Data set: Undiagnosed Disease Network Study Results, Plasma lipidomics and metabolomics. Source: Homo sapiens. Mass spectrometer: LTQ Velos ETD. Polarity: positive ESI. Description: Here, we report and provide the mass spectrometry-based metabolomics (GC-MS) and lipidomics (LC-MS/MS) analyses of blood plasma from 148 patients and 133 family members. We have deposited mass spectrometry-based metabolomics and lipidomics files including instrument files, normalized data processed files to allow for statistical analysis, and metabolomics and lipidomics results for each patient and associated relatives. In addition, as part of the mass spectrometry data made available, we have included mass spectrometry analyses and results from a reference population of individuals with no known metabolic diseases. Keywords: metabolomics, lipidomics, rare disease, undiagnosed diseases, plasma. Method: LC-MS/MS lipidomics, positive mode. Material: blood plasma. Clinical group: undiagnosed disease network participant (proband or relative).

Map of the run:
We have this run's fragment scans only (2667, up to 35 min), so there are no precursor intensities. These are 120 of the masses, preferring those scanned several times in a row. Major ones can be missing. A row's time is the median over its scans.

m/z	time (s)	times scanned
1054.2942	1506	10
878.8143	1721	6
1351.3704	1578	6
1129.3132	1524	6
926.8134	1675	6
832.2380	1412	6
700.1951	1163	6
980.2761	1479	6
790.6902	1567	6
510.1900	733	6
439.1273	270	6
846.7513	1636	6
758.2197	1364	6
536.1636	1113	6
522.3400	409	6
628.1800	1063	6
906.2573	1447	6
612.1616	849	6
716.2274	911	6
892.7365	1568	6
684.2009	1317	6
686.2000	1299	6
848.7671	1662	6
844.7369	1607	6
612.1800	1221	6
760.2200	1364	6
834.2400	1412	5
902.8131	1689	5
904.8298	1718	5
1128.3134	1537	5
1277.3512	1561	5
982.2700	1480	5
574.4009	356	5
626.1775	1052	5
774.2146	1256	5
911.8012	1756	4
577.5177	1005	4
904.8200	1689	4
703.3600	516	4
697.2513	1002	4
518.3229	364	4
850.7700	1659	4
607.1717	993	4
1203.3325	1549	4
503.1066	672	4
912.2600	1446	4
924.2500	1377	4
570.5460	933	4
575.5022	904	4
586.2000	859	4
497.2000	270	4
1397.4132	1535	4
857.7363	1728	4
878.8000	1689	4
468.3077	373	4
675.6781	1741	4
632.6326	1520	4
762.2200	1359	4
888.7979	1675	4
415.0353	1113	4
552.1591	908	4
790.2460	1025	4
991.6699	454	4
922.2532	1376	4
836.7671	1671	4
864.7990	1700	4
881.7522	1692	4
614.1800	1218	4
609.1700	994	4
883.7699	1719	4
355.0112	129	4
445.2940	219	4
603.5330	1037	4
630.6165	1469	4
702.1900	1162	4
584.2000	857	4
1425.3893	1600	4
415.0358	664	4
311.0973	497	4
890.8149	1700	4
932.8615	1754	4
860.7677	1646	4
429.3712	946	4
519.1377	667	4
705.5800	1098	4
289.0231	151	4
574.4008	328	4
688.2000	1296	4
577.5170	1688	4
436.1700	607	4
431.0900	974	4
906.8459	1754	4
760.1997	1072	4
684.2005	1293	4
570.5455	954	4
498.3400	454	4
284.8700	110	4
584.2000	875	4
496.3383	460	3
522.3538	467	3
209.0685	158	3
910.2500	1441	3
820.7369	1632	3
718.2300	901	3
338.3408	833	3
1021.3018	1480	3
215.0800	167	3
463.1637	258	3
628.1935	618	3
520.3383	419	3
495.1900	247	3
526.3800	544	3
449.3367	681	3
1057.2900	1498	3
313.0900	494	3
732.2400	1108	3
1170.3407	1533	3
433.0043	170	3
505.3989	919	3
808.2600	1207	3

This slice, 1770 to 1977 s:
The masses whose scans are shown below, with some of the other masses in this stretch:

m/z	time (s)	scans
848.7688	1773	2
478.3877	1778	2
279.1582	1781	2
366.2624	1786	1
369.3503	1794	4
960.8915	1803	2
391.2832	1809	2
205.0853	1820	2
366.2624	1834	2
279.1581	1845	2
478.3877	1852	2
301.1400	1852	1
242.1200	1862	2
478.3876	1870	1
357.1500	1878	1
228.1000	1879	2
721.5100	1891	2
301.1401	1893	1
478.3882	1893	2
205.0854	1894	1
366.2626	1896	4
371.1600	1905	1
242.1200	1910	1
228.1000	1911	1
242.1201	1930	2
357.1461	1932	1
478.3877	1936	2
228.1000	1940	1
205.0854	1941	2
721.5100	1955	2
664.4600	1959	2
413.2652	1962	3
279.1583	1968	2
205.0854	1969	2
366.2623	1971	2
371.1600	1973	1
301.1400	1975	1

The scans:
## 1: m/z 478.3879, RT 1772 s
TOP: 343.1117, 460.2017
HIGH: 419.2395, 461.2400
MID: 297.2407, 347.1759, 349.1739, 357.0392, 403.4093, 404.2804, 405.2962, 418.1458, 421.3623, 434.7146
Best ion formula, uncertain: C29H52NO4+. This scan alone may not settle the call. Much of the strong signal is not assigned to this ion.

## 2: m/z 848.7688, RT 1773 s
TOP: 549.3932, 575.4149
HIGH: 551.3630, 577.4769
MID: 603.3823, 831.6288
Best ion formula, uncertain: C53H102NO6+. Much of the strong signal is not assigned to this ion.

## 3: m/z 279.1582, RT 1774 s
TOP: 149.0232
C16H23O4+; most likely C16H22O4 as [M+H]+. No structure assigned. Likely class: Benzene and substituted derivatives.
Fragment ions:
  149.0232: C8H5O3+
Chance of each structure for C16H22O4 [M+H]+:
  Dibutyl phthalate, CCCCOC(=O)c1ccccc1C(=O)OCCCC, p=29%
  Octyl hydrogen phthalate, CCCCCCCCOC(=O)c1ccccc1C(=O)O, p=7%
  Diisobutyl phthalate, CC(C)COC(=O)c1ccccc1C(=O)OCC(C)C, p=7%
  none of these, p=57%

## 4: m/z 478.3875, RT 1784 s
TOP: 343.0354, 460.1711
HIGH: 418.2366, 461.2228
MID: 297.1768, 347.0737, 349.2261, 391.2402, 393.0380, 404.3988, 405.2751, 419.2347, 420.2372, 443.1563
Best ion formula, uncertain: C29H52NO4+. Much of the strong signal is not assigned to this ion.

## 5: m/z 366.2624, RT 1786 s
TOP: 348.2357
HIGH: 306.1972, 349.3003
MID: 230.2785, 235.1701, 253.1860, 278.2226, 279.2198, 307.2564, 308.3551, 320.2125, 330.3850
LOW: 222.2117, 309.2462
Best ion formula, uncertain: C21H36NO4+. This scan alone may not settle the call. Much of the strong signal is not assigned to this ion.

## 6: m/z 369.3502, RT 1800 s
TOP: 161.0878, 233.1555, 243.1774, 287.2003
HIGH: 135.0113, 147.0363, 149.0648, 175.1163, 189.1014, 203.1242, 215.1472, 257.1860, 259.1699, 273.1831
Composition C27H45+; not identified further. This scan alone may not settle the call. Much of the strong signal is not assigned to this ion.

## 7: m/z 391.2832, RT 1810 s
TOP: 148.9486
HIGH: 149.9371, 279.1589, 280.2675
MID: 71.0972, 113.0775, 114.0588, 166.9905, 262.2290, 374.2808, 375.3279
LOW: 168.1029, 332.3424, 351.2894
Best ion formula, uncertain: C24H39O4+. This scan alone may not settle the call. Much of the strong signal is not assigned to this ion.

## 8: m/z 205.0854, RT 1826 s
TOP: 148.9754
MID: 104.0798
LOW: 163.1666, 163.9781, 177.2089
Best ion formula, uncertain: C12H13O3+. This scan alone may not settle the call. Much of the strong signal is not assigned to this ion.

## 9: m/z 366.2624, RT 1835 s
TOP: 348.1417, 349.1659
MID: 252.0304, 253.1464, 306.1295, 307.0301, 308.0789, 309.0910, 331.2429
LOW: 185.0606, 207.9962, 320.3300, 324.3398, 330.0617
Best ion formula, uncertain: C21H36NO4+. Much of the strong signal is not assigned to this ion.

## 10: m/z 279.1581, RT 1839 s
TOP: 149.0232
C16H23O4+; most likely C16H22O4 as [M+H]+. No structure assigned. Likely class: Benzene and substituted derivatives.
Fragment ions:
  149.0232: C8H5O3+

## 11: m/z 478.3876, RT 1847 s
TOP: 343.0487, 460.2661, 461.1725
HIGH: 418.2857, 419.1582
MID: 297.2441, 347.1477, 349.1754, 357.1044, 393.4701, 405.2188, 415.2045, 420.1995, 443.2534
Best ion formula, uncertain: C29H52NO4+. Much of the strong signal is not assigned to this ion.

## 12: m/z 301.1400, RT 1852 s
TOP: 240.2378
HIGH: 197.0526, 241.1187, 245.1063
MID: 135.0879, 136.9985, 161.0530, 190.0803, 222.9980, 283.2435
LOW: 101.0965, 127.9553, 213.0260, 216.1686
Best ion formula, uncertain: C16H22NaO4+.

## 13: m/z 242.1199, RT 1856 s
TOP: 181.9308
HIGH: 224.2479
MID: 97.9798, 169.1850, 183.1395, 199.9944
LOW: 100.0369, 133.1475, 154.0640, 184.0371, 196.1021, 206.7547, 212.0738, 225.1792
Best ion formula, uncertain: C12H20NO2S+. This scan alone may not settle the call. Much of the strong signal is not assigned to this ion.

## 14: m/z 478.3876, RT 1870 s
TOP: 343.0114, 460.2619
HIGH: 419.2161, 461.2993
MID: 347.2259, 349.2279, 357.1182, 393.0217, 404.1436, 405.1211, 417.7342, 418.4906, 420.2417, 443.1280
Best ion formula, uncertain: C29H52NO4+. Much of the strong signal is not assigned to this ion.

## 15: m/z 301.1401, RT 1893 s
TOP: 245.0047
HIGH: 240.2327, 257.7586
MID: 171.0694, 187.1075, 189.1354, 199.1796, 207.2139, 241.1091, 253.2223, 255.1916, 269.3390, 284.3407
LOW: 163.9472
Best ion formula, uncertain: C16H22NaO4+. This scan alone may not settle the call.

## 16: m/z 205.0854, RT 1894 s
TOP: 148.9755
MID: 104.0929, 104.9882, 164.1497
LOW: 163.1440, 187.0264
Best ion formula, uncertain: C12H13O3+. This scan alone may not settle the call. Much of the strong signal is not assigned to this ion.

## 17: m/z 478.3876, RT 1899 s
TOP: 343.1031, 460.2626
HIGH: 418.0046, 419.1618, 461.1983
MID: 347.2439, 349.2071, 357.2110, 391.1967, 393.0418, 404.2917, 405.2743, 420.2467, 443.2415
Best ion formula, uncertain: C29H52NO4+. Much of the strong signal is not assigned to this ion.

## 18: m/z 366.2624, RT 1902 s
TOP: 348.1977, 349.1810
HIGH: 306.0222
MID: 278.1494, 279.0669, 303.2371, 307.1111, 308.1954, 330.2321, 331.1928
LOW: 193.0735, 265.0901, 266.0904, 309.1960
Best ion formula, uncertain: C21H36NO4+. This scan alone may not settle the call. Much of the strong signal is not assigned to this ion.

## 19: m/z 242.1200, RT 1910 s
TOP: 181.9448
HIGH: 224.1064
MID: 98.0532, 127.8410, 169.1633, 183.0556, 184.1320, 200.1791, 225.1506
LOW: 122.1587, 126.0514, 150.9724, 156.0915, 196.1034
Best ion formula, uncertain: C12H20NO2S+. This scan alone may not settle the call. Much of the strong signal is not assigned to this ion.

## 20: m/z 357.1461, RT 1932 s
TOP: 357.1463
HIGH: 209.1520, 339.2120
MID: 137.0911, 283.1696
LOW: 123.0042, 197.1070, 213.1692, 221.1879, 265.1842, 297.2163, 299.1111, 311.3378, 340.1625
No annotation.

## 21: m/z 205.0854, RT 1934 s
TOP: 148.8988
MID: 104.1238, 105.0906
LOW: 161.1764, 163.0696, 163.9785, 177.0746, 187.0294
Best ion formula, uncertain: C12H13O3+. This scan alone may not settle the call. Much of the strong signal is not assigned to this ion.

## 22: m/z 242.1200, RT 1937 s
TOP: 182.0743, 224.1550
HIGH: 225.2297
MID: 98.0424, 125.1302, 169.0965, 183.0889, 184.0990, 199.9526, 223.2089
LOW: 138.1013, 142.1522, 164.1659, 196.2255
Best ion formula, uncertain: C12H20NO2S+. This scan alone may not settle the call. Much of the strong signal is not assigned to this ion.

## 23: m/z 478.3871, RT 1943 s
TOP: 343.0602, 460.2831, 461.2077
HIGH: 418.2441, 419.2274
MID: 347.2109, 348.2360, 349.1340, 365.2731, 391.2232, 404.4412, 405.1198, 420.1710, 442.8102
Best ion formula, uncertain: C29H52NO4+. This scan alone may not settle the call. Much of the strong signal is not assigned to this ion.

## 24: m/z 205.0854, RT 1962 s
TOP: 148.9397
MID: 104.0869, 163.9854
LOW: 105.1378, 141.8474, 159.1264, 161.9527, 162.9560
Composition C12H13O3+; not identified further. This scan alone may not settle the call. Much of the strong signal is not assigned to this ion.

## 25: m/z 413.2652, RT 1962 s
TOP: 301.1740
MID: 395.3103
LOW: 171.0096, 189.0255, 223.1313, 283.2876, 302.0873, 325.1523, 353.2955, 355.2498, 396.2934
Best ion formula, uncertain: C24H38NaO4+.

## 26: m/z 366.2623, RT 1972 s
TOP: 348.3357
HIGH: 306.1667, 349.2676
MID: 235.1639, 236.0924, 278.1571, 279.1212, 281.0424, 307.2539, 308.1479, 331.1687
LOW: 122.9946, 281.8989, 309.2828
Best ion formula, uncertain: C21H36NO4+. Much of the strong signal is not assigned to this ion.

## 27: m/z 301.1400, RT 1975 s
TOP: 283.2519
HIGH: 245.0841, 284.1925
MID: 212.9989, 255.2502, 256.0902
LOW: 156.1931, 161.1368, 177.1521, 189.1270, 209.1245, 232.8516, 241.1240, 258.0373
Best ion formula, uncertain: C16H22NaO4+. This scan alone may not settle the call.

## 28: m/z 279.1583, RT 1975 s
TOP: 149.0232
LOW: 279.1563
C16H23O4+; most likely C16H22O4 as [M+H]+. No structure assigned. Likely class: Benzene and substituted derivatives.
Fragment ions:
  149.0232: C8H5O3+
  279.1563: C16H23O4+ precursor
Chance of each structure for C16H22O4 [M+H]+:
  Dibutyl phthalate, CCCCOC(=O)c1ccccc1C(=O)OCCCC, p=27%
  Octyl hydrogen phthalate, CCCCCCCCOC(=O)c1ccccc1C(=O)O, p=7%
  Diisobutyl phthalate, CC(C)COC(=O)c1ccccc1C(=O)OCC(C)C, p=7%
  none of these, p=59%

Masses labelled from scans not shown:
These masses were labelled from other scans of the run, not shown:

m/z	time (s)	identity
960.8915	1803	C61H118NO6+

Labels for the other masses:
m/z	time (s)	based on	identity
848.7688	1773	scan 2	tentatively C53H102NO6+ (the spectrum may be mixed)
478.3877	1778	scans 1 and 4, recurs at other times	tentatively C29H52NO4+ (the spectrum may be mixed) (perhaps background, or a peak's tail)
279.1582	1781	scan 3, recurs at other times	probably C16H22O4 [M+H]+ (perhaps background, or a peak's tail)
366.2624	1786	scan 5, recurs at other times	tentatively C21H36NO4+ (the spectrum may be mixed) (perhaps background, or a peak's tail)
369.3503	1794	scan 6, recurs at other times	probably C27H45+ (the spectrum may be mixed) (perhaps background, or a peak's tail)
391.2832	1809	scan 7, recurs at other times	tentatively C24H39O4+ (the spectrum may be mixed) (perhaps background, or a peak's tail)
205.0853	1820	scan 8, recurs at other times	tentatively C12H13O3+ (the spectrum may be mixed) (perhaps background, or a peak's tail)
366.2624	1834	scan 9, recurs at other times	tentatively C21H36NO4+ (the spectrum may be mixed) (perhaps background, or a peak's tail)
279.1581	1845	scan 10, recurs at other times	probably C16H22O4 [M+H]+ (perhaps background, or a peak's tail)
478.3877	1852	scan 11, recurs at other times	tentatively C29H52NO4+ (the spectrum may be mixed) (perhaps background, or a peak's tail)
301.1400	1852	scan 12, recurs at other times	tentatively C16H22NaO4+ (perhaps background, or a peak's tail)
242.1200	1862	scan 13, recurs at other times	tentatively C12H20NO2S+ (the spectrum may be mixed) (perhaps background, or a peak's tail)
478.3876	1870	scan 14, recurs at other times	tentatively C29H52NO4+ (the spectrum may be mixed) (perhaps background, or a peak's tail)
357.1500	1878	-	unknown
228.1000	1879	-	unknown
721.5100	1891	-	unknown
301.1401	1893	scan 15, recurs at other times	tentatively C16H22NaO4+ (perhaps background, or a peak's tail)
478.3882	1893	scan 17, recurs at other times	tentatively C29H52NO4+ (the spectrum may be mixed) (perhaps background, or a peak's tail)
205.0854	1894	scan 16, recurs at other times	tentatively C12H13O3+ (the spectrum may be mixed) (perhaps background, or a peak's tail)
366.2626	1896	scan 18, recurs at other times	tentatively C21H36NO4+ (the spectrum may be mixed) (perhaps background, or a peak's tail)
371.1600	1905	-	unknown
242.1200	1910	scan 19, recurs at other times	tentatively C12H20NO2S+ (the spectrum may be mixed) (perhaps background, or a peak's tail)
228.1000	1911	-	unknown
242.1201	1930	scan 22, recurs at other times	tentatively C12H20NO2S+ (the spectrum may be mixed) (perhaps background, or a peak's tail)
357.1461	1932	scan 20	unknown
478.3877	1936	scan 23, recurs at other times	tentatively C29H52NO4+ (the spectrum may be mixed) (perhaps background, or a peak's tail)
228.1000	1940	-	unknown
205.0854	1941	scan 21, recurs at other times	tentatively C12H13O3+ (the spectrum may be mixed) (perhaps background, or a peak's tail)
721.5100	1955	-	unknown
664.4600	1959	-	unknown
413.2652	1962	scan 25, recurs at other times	tentatively C24H38NaO4+ (perhaps background, or a peak's tail)
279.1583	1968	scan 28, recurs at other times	probably C16H22O4 [M+H]+ (perhaps background, or a peak's tail)
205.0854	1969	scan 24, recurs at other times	probably C12H13O3+ (the spectrum may be mixed) (perhaps background, or a peak's tail)
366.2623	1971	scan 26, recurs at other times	tentatively C21H36NO4+ (the spectrum may be mixed) (perhaps background, or a peak's tail)
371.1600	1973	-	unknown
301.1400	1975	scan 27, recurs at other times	tentatively C16H22NaO4+ (perhaps background, or a peak's tail)